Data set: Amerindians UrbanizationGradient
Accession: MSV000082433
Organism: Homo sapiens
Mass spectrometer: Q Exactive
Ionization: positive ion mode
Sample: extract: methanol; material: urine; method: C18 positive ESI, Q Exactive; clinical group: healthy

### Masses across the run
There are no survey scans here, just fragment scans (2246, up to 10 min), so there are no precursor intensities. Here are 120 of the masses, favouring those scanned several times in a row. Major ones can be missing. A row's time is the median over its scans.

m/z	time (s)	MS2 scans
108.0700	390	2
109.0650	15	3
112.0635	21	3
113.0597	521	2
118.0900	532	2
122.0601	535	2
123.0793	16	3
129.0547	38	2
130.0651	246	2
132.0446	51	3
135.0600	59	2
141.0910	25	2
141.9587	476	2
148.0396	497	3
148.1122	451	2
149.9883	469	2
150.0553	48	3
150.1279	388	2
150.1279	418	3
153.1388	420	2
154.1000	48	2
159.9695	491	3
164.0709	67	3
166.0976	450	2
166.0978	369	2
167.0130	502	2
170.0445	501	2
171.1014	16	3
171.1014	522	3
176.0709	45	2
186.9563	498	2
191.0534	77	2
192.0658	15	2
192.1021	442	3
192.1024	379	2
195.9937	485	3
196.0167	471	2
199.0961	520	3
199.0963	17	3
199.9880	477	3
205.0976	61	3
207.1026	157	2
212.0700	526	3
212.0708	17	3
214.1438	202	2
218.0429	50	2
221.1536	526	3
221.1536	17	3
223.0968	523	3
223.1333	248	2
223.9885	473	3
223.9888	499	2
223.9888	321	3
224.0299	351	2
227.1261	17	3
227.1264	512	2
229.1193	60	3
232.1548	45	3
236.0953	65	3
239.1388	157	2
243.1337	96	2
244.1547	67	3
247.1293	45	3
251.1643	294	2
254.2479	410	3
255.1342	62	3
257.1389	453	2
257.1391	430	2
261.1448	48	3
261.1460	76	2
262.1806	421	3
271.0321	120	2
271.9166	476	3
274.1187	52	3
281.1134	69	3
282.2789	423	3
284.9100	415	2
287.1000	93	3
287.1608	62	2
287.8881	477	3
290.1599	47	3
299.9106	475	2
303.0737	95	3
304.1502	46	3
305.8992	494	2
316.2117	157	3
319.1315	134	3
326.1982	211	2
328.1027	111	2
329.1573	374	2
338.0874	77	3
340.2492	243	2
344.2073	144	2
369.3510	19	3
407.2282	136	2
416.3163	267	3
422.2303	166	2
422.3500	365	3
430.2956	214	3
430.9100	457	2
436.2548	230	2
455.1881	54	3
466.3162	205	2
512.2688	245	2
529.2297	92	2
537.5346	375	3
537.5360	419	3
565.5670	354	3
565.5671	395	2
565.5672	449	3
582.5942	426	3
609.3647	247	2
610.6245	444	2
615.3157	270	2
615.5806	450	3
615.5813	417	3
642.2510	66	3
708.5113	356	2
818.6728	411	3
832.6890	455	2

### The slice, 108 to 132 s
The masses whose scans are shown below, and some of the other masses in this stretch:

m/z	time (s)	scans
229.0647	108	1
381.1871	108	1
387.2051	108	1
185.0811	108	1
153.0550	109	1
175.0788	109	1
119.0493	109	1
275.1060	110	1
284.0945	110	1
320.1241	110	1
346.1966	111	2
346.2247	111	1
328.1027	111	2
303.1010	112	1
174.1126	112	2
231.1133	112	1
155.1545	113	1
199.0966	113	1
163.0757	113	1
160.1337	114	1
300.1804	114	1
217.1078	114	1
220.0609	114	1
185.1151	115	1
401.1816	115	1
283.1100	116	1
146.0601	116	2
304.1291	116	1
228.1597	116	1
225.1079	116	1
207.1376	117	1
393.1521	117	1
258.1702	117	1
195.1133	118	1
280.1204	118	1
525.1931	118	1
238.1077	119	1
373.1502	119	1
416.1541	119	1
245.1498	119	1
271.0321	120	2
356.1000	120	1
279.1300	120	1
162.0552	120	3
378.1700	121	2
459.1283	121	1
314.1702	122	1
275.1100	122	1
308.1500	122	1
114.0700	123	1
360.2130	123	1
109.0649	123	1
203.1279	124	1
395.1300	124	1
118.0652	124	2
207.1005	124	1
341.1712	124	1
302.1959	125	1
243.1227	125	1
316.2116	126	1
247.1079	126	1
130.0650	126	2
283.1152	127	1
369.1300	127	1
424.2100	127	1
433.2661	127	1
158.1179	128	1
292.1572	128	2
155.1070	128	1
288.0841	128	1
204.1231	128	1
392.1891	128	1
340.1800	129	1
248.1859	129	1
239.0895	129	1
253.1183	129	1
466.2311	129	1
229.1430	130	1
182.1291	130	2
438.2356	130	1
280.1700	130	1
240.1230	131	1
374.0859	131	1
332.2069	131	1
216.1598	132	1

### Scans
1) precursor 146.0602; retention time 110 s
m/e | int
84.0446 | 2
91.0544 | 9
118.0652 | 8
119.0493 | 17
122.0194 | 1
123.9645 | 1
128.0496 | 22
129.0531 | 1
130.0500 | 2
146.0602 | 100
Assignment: The ion is C9H8NO+.
Peaks:
146.0602 = C9H8NO+ (precursor)
128.0496 = C9H6N+
119.0493 = C8H7O+
118.0652 = C8H8N+
91.0544 = C7H7+

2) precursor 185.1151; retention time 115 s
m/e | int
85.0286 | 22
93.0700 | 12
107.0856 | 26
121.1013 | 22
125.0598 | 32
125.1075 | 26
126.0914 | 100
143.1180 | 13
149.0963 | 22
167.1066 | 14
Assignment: The ion is C10H17O3+.
Peaks:
167.1066 = C10H15O2+
149.0963 = C10H13O+
125.0598 = C7H9O2+
121.1013 = C9H13+
107.0856 = C8H11+
93.0700 = C7H9+
85.0286 = C4H5O2+

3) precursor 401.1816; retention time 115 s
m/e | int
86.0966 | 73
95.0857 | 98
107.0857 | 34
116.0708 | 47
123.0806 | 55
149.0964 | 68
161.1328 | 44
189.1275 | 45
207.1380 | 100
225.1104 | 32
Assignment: Low-mass fragments fit 161.1328 C12H17+, 116.0708 C5H10NO2+, 107.0857 C8H11+, 95.0857 C7H11+, 86.0966 C5H12N+. Commonly read as 86.0966 (leucine or isoleucine immonium), though other structures fit. Tentative formulas, best first: C20H25N4O5+ 0.37.

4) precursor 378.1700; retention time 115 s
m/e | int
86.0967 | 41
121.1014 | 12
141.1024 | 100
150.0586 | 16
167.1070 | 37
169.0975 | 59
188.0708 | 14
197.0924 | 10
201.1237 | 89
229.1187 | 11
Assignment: [M+H]+ of C15H27N3O6S; a weak lead is Leu-Asp-Met, CSCCC(NC(=O)C(CC(=O)O)NC(=O)C(N)CC(C)C)C(=O)O or something close to it. Class: Polypeptides.
Peaks:
229.1187 = C10H17N2O4+
201.1237 = C9H17N2O3+
197.0924 = C9H13N2O3+
188.0708 = C11H10NO2+
169.0975 = C8H13N2O2+
167.1070 = C10H15O2+
150.0586 = C5H12NO2S+
141.1024 = C7H13N2O+
121.1014 = C9H13+
86.0967 = C5H12N+

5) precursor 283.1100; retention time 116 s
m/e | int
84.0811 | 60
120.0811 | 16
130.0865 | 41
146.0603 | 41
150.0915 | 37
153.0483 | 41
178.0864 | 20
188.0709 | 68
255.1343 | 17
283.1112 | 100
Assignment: Low-mass fragments fit 120.0811 C8H10N+, 84.0811 C5H10N+. Commonly read as 120.0811 (phenylalanine immonium), 84.0811 (lysine or pipecolate immonium), though other structures fit. Tentative formulas, best first: C13H19N2O3S+ 0.50.

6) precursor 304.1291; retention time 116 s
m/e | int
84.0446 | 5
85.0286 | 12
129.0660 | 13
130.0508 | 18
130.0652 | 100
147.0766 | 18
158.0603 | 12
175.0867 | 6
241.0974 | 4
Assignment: [M+H]+ of C15H17N3O4, probably indol-3-ylacetylglutamine, NC(=O)CCC(NC(=O)Cc1c[nH]c2ccccc12)C(=O)O.
Ranked candidates for C15H17N3O4 [M+H]+:
indol-3-ylacetylglutamine, NC(=O)CCC(NC(=O)Cc1c[nH]c2ccccc12)C(=O)O: 0.72
other: 0.28
Peaks:
241.0974 = C14H13N2O2+
175.0867 = C10H11N2O+ from *NC(=O)Cc1c[nH]c2ccccc12
158.0603 = C10H8NO+ from *C(=O)Cc1c[nH]c2ccccc12
147.0766 = C5H11N2O3+ from *NC(CCC(N)=O)C(=O)O
130.0652 = C9H8N+ indolylmethyl (quinolinium)
130.0508 = C5H8NO3+ from *C(CCC(N)=O)C(=O)O
129.0660 = C5H9N2O2+
85.0286 = C4H5O2+
84.0446 = C4H6NO+

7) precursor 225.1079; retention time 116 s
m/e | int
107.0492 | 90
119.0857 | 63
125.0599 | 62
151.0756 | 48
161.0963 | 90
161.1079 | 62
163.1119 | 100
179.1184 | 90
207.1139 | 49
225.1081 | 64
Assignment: Low-mass fragments fit 161.1079 C10H13N2+.

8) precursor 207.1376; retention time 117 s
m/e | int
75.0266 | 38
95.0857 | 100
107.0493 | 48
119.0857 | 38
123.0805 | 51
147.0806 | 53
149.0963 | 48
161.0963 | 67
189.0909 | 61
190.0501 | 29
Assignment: Losses from the precursor: C2H6O to 161.0963. Low-mass fragments fit 119.0857 C9H11+, 95.0857 C7H11+.

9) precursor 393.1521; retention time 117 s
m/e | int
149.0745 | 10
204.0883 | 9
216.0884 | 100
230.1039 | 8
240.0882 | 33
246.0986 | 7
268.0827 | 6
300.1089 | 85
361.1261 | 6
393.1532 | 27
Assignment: Tentatively COC(=O)NC(C(=O)OC)C(O)Cc1c(C)nc2n(C)c3nc[nH]c3c(=O)n12 (C16H20N6O6, [M+H]+).
Ranked candidates for C16H20N6O6 [M+H]+:
COC(=O)NC(C(=O)OC)C(O)Cc1c(C)nc2n(C)c3nc[nH]c3c(=O)n12: 0.67
COC(=O)NC(CC(O)c1c(C)nc2n(C)c3nc[nH]c3c(=O)n12)C(=O)OC (in silico): 0.03
other: 0.30
Peaks:
393.1532 = C16H21N6O6+ (precursor)
361.1261 = C15H17N6O5+
300.1089 = C14H14N5O3+
216.0884 = C10H10N5O+
204.0883 = C9H10N5O+

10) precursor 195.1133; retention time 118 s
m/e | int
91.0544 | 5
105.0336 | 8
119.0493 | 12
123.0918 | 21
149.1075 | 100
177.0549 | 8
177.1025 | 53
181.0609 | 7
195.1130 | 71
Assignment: Likely formula C10H14N2O2 ([M+H]+, ion C10H15N2O2+).
Peaks:
195.1130 = C10H15N2O2+ (precursor)
177.1025 = C10H13N2O+
149.1075 = C9H13N2+
123.0918 = C7H11N2+
119.0493 = C8H7O+
105.0336 = C7H5O+
91.0544 = C7H7+

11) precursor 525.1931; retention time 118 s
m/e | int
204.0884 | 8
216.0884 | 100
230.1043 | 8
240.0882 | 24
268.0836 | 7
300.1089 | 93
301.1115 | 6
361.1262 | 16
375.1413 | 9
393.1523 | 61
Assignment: Tentatively COC(=O)NC(C(=O)OC)C(O)Cc1c(C)nc2n(C)c3c(ncn3C3OC(CO)C(O)C3O)c(=O)n12 (C21H28N6O10, [M+H]+).
Ranked candidates for C21H28N6O10 [M+H]+:
COC(=O)NC(C(=O)OC)C(O)Cc1c(C)nc2n(C)c3c(ncn3C3OC(CO)C(O)C3O)c(=O)n12: 0.58
other: 0.42
Peaks:
393.1523 = C16H21N6O6+
268.0836 = C13H10N5O2+
230.1043 = C11H12N5O+
216.0884 = C10H10N5O+
204.0884 = C9H10N5O+

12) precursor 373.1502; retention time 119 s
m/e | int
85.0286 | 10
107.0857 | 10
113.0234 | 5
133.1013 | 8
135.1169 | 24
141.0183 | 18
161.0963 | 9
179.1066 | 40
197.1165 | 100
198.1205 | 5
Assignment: Likely formula C17H24O9 ([M+H]+, ion C17H25O9+).
Ranked candidates for C17H24O9 [M+H]+:
CC1(C)CC(OC2OC(C(=O)O)C(O)C(O)C2O)CC2(C)OC(=O)C=C12 (in silico): 0.18
other: 0.82
Peaks:
197.1165 = C11H17O3+
179.1066 = C11H15O2+
161.0963 = C11H13O+
141.0183 = C6H5O4+
135.1169 = C10H15+
133.1013 = C10H13+
113.0234 = C5H5O3+
107.0857 = C8H11+
85.0286 = C4H5O2+

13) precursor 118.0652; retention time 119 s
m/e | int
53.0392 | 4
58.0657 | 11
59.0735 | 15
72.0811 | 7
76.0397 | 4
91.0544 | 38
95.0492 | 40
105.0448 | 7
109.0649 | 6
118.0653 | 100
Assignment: The ion is C8H8N+.

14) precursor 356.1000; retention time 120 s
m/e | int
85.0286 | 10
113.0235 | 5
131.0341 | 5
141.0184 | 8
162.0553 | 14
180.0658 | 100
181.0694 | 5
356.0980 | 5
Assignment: Likely formula C15H17NO9 ([M+H]+, ion C15H18NO9+). Class: Organooxygen compounds.
Peaks:
356.0980 = C15H18NO9+ (precursor)
180.0658 = C9H10NO3+
162.0553 = C9H8NO2+
141.0184 = C6H5O4+
131.0341 = C5H7O4+
113.0235 = C5H5O3+
85.0286 = C4H5O2+

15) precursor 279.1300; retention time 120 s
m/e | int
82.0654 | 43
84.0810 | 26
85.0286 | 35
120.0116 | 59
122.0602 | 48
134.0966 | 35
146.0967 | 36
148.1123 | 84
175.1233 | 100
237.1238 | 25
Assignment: Low-mass fragments fit 148.1123 C10H14N+, 134.0966 C9H12N+, 85.0286 C4H5O2+, 84.0810 C5H10N+, 82.0654 C5H8N+. Commonly read as 84.0810 (lysine or pipecolate immonium), though other structures fit.

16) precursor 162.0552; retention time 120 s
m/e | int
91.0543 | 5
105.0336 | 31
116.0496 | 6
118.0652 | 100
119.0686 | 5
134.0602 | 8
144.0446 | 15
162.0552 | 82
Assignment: The ion is C9H8NO2+.
Ranked candidates:
2-phenyloxazol-5(4H)-one, O=C1CN=C(c2ccccc2)O1 as [M+H]+: 0.13
Hippuric acid, O=C(O)CNC(=O)c1ccccc1 as [M+H-H2O]+: 0.05
other: 0.82
Peaks:
162.0552 = C9H8NO2+ (precursor)
144.0446 = C9H6NO+
134.0602 = C8H8NO+
118.0652 = C8H8N+
116.0496 = C8H6N+
105.0336 = C7H5O+
91.0543 = C7H7+

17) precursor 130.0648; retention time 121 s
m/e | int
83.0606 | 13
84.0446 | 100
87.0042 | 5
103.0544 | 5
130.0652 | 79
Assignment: Tentative composition C9H8N+. Another ion of the same compound would help confirm this. Some main peaks are unassigned, so the spectrum may be mixed.

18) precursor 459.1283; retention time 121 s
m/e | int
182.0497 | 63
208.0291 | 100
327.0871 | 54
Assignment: [M+H]+ of C16H22N6O8S, probably CSc1nc(NC(=O)NC(C(=O)O)C(C)O)c2ncn(C3OC(CO)C(O)C3O)c2n1. Class: Purine nucleosides.
Ranked candidates for C16H22N6O8S [M+H]+:
CSc1nc(NC(=O)NC(C(=O)O)C(C)O)c2ncn(C3OC(CO)C(O)C3O)c2n1: 0.74
other: 0.26
Peaks:
327.0871 = C11H15N6O4S+ from *n1cnc2c(NC(=O)NC(C(=O)O)C(C)O)nc(SC)nc21
208.0291 = C7H6N5OS+
182.0497 = C6H8N5S+

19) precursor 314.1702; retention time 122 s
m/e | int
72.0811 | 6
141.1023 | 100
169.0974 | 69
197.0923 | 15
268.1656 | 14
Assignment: Likely formula C14H23N3O5 ([M+H]+, ion C14H24N3O5+). Class: Carboxylic acids and derivatives.
Peaks:
268.1656 = C13H22N3O3+
197.0923 = C9H13N2O3+
169.0974 = C8H13N2O2+
141.1023 = C7H13N2O+
72.0811 = C4H10N+

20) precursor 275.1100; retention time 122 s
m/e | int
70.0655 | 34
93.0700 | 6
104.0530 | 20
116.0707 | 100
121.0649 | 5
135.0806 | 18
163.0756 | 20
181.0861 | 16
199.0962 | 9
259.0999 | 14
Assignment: Low-mass fragments fit 116.0707 C5H10NO2+, 93.0700 C7H9+, 70.0655 C4H8N+. Commonly read as 70.0655 (proline immonium), though other structures fit.

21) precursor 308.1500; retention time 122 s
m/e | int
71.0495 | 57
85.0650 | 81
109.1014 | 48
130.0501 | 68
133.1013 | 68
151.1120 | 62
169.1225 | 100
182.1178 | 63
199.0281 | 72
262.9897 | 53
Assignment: Tentative composition C16H22NO5+. This scan alone may not settle the call.
Peaks:
182.1178 = C10H16NO2+
169.1225 = C10H17O2+
151.1120 = C10H15O+
133.1013 = C10H13+
130.0501 = C5H8NO3+
109.1014 = C8H13+
85.0650 = C5H9O+
71.0495 = C4H7O+

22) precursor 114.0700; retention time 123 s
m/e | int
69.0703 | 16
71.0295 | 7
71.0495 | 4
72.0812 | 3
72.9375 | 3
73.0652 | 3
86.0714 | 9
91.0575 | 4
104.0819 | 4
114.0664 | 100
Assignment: Unassigned.

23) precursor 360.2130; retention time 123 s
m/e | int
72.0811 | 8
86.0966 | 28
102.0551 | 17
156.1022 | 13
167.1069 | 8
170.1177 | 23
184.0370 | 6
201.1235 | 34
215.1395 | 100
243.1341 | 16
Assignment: Likely formula C16H29N3O6 ([M+H]+, ion C16H30N3O6+).
Peaks:
243.1341 = C11H19N2O4+
215.1395 = C10H19N2O3+
201.1235 = C9H17N2O3+
170.1177 = C9H16NO2+
167.1069 = C10H15O2+
156.1022 = C8H14NO2+
102.0551 = C4H8NO2+
86.0966 = C5H12N+
72.0811 = C4H10N+

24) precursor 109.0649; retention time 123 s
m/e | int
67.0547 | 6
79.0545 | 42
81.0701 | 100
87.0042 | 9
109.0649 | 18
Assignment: The ion is C7H9O+. May be an in-source fragment.
Peaks:
109.0649 = C7H9O+ (precursor)
81.0701 = C6H9+
79.0545 = C6H7+
67.0547 = C5H7+

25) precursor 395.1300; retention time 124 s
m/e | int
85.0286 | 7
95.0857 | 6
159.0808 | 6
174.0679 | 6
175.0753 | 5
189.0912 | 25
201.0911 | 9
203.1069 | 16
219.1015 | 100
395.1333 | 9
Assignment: Tentative formulas, best first: C14H23N2O11+ 0.63. Top candidate: [M+H]+ of C14H22N2O11. Assuming C14H23N2O11+: assigned ions: 219.1015 C13H15O3+, 203.1069 C13H15O2+, 201.0911 C13H13O2+, 189.0912 C12H13O2+, 175.0753 C11H11O2+, 159.0808 C11H11O+, 95.0857 C7H11+, 85.0286 C4H5O2+.

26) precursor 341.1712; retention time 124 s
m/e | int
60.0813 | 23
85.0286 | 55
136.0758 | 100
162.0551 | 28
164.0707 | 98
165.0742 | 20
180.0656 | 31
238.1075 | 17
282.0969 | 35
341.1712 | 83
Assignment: Tentative composition C16H25N2O6+.
Peaks:
341.1712 = C16H25N2O6+ (precursor)
282.0969 = C13H16NO6+
238.1075 = C12H16NO4+
180.0656 = C9H10NO3+
164.0707 = C9H10NO2+
162.0551 = C9H8NO2+
136.0758 = C8H10NO+
85.0286 = C4H5O2+
60.0813 = C3H10N+

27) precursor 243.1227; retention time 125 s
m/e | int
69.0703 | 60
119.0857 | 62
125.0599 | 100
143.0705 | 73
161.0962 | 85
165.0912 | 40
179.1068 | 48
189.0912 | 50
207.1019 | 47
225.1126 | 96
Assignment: Losses from the precursor: H2O to 225.1126, 2 H2O to 207.1019, 3 H2O to 189.0912, CH2O2 + H2O to 179.1068. Low-mass fragments fit 119.0857 C9H11+, 69.0703 C5H9+.

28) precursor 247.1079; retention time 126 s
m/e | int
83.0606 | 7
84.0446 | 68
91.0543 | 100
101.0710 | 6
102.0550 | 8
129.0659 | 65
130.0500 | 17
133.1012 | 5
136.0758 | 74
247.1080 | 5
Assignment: [M+H-H2O]+ of C13H16N2O4, probably Phenylacetylglutamine, NC(=O)CCC(NC(=O)Cc1ccccc1)C(=O)O.
Ranked candidates:
Phenylacetylglutamine, NC(=O)CCC(NC(=O)Cc1ccccc1)C(=O)O as [M+H-H2O]+: 0.87
Antineoplaston A10, O=C1CCC(NC(=O)Cc2ccccc2)C(=O)N1 as [M+H]+: 0.07
other: 0.06
Peaks:
247.1080 = C13H15N2O3+ (precursor)
136.0758 = C8H10NO+ from *NC(=O)Cc1ccccc1
133.1012 = C10H13+
130.0500 = C5H8NO3+ from *C(CCC(N)=O)C(=O)O
129.0659 = C5H9N2O2+
102.0550 = C4H8NO2+
101.0710 = C4H9N2O+
91.0543 = C7H7+ benzyl/tropylium
84.0446 = C4H6NO+
83.0606 = C4H7N2+

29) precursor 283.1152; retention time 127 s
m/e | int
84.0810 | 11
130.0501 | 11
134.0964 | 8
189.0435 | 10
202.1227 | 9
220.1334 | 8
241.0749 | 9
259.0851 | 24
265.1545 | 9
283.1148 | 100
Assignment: Low-mass fragments fit 134.0964 C9H12N+, 130.0501 C5H8NO3+, 84.0810 C5H10N+. Commonly read as 84.0810 (lysine or pipecolate immonium), though other structures fit.

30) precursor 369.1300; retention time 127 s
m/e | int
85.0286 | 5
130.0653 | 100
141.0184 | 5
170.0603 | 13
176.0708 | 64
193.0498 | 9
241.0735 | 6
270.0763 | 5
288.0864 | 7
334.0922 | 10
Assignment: Likely formula C16H17NO8 ([M+NH4]+, ion C16H21N2O8+).
Ranked candidates for C16H17NO8 [M+NH4]+:
O=C(O)Cc1cn(C2OC(C(=O)O)C(O)C(O)C2O)c2ccccc12 (in silico): 0.11
other: 0.89
Peaks:
334.0922 = C16H16NO7+
288.0864 = C15H14NO5+
270.0763 = C15H12NO4+
193.0498 = C10H9O4+
176.0708 = C10H10NO2+
170.0603 = C11H8NO+
141.0184 = C6H5O4+
130.0653 = C9H8N+
85.0286 = C4H5O2+

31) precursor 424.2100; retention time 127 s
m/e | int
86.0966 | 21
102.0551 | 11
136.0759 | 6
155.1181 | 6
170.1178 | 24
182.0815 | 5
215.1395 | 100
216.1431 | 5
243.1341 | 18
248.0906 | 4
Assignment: Likely formula C20H29N3O7 ([M+H]+, ion C20H30N3O7+).
Peaks:
243.1341 = C11H19N2O4+
215.1395 = C10H19N2O3+
182.0815 = C9H12NO3+
170.1178 = C9H16NO2+
155.1181 = C8H15N2O+
136.0759 = C8H10NO+
102.0551 = C4H8NO2+
86.0966 = C5H12N+

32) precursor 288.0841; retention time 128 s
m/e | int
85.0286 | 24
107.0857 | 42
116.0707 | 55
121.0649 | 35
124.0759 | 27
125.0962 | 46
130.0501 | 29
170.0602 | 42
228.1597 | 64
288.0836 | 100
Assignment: Low-mass fragments fit 130.0501 C5H8NO3+, 116.0707 C5H10NO2+, 107.0857 C8H11+, 85.0286 C4H5O2+.

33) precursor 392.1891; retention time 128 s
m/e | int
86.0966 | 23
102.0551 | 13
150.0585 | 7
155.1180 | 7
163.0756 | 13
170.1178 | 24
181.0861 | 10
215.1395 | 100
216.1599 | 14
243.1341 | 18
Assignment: Tentative composition C17H30NO9+. This scan alone may not settle the call. Some main peaks are unassigned, so the spectrum may be mixed.

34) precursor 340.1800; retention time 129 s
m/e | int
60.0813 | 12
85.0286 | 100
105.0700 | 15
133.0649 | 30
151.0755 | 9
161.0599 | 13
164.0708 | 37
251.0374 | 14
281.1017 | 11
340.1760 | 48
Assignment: Low-mass fragments fit 105.0700 C8H9+, 85.0286 C4H5O2+, 60.0813 C3H10N+. Commonly read as 85.0286 (the acylcarnitine marker), though other structures fit.

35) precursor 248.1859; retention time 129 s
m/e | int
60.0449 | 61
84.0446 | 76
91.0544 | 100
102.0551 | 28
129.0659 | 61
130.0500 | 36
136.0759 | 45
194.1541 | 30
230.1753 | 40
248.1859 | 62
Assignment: Tentatively the lipid SPB 12:1;O4 (C12H25NO4, [M+H]+).
Peaks:
248.1859 = C12H26NO4+ (precursor)
230.1753 = C12H24NO3+
194.1541 = C12H20NO+
136.0759 = C8H10NO+
130.0500 = C5H8NO3+
102.0551 = C4H8NO2+
91.0544 = C7H7+
84.0446 = C4H6NO+
60.0449 = C2H6NO+

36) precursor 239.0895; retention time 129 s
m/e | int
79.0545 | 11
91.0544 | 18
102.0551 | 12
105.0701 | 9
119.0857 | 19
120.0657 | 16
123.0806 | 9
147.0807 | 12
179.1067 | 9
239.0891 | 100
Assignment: Low-mass fragments fit 120.0657 C4H10NO3+, 102.0551 C4H8NO2+, 79.0545 C6H7+.

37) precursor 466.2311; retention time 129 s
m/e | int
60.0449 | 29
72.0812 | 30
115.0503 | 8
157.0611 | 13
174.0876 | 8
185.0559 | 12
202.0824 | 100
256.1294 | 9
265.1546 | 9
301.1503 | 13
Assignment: Likely formula C21H31N5O7 ([M+H]+, ion C21H32N5O7+).
Ranked candidates for C21H31N5O7 [M+H]+:
CC(C)C(NC(=O)C(CC(N)=O)NC(=O)C(N)CO)C(=O)NC(Cc1ccccc1)C(=O)O (in silico): 0.22
other: 0.78
Peaks:
301.1503 = C12H21N4O5+
265.1546 = C14H21N2O3+
256.1294 = C11H18N3O4+
202.0824 = C7H12N3O4+
185.0559 = C7H9N2O4+
174.0876 = C6H12N3O3+
157.0611 = C6H9N2O3+
115.0503 = C4H7N2O2+
72.0812 = C4H10N+
60.0449 = C2H6NO+

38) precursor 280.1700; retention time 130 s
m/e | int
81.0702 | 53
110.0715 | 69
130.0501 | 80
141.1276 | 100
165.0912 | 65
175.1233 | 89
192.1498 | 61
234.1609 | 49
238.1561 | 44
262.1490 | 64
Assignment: Low-mass fragments fit 81.0702 C6H9+.

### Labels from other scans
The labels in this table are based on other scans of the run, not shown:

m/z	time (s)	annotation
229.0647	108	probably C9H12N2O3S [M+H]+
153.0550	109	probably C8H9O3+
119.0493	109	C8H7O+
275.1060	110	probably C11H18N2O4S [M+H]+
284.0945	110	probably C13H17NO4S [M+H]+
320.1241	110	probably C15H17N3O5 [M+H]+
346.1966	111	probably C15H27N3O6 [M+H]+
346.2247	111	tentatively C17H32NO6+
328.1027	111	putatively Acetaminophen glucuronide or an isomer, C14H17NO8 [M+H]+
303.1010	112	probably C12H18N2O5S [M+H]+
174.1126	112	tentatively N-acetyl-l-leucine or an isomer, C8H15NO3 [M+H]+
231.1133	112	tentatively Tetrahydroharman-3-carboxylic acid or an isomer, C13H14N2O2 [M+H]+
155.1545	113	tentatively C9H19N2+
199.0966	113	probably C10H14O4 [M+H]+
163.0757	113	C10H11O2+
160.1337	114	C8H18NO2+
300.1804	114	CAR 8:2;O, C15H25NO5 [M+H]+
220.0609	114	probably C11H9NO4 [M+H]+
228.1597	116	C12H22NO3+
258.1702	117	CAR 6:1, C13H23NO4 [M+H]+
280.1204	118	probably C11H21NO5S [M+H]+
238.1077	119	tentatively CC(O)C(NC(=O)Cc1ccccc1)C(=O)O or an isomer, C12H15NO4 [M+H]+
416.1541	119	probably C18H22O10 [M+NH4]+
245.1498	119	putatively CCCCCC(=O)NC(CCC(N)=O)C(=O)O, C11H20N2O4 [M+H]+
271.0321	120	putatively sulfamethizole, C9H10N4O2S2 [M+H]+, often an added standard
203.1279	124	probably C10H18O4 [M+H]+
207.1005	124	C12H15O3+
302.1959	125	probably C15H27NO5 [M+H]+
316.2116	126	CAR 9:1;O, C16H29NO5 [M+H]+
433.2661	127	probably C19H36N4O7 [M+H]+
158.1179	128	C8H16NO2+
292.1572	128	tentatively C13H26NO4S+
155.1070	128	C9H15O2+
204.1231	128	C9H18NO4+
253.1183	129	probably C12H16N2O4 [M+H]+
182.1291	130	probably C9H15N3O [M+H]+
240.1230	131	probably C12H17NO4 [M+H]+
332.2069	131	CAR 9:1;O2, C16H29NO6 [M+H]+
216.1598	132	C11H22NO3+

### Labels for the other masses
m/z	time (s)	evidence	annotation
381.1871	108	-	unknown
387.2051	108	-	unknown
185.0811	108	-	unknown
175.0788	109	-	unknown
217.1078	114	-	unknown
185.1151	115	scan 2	C10H17O3+
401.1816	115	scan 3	unknown
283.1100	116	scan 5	unknown
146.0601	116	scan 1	C9H8NO+
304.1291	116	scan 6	likely indol-3-ylacetylglutamine, C15H17N3O4 [M+H]+
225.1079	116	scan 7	unknown
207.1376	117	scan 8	unknown
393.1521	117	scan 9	tentatively COC(=O)NC(C(=O)OC)C(O)Cc1c(C)nc2n(C)c3nc[nH]c3c(=O)n12, C16H20N6O6 [M+H]+
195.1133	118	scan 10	probably C10H14N2O2 [M+H]+
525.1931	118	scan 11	tentatively COC(=O)NC(C(=O)OC)C(O)Cc1c(C)nc2n(C)c3c(ncn3C3OC(CO)C(O)C3O)c(=O)n12, C21H28N6O10 [M+H]+
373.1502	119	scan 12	probably C17H24O9 [M+H]+
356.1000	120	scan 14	probably C15H17NO9 [M+H]+
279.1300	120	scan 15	unknown
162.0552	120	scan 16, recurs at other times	C9H8NO2+ (perhaps background, or a peak's tail)
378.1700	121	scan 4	tentatively Leu-Asp-Met or an isomer, C15H27N3O6S [M+H]+
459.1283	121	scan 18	likely CSc1nc(NC(=O)NC(C(=O)O)C(C)O)c2ncn(C3OC(CO)C(O)C3O)c2n1, C16H22N6O8S [M+H]+
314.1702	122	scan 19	probably C14H23N3O5 [M+H]+
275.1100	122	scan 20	unknown
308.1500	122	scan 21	tentatively C16H22NO5+
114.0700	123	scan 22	unknown
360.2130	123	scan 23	probably C16H29N3O6 [M+H]+
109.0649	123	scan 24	C7H9O+
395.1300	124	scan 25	unknown
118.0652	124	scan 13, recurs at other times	probably C8H8N+ (perhaps background, or a peak's tail)
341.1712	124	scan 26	tentatively C16H25N2O6+
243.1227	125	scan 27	unknown
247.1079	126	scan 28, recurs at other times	likely Phenylacetylglutamine, C13H16N2O4 [M+H-H2O]+ (perhaps background, or a peak's tail)
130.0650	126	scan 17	tentatively C9H8N+ (the spectrum may be mixed)
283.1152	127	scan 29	unknown
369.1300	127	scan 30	probably C16H17NO8 [M+NH4]+
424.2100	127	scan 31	probably C20H29N3O7 [M+H]+
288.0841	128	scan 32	unknown
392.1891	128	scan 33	tentatively C17H30NO9+ (the spectrum may be mixed)
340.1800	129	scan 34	unknown
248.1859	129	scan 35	tentatively SPB 12:1;O4, C12H25NO4 [M+H]+
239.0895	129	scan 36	unknown
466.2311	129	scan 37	probably C21H31N5O7 [M+H]+
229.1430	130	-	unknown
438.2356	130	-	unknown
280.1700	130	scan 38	unknown
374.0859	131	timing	probably [M+Na]+ of the molecule that gives 369.1300 (C16H17NO8)

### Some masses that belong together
- At 127 s, 2 masses probably come from one molecule, C16H17NO8: 369.1300 [M+NH4]+ and 374.0859 [M+Na]+.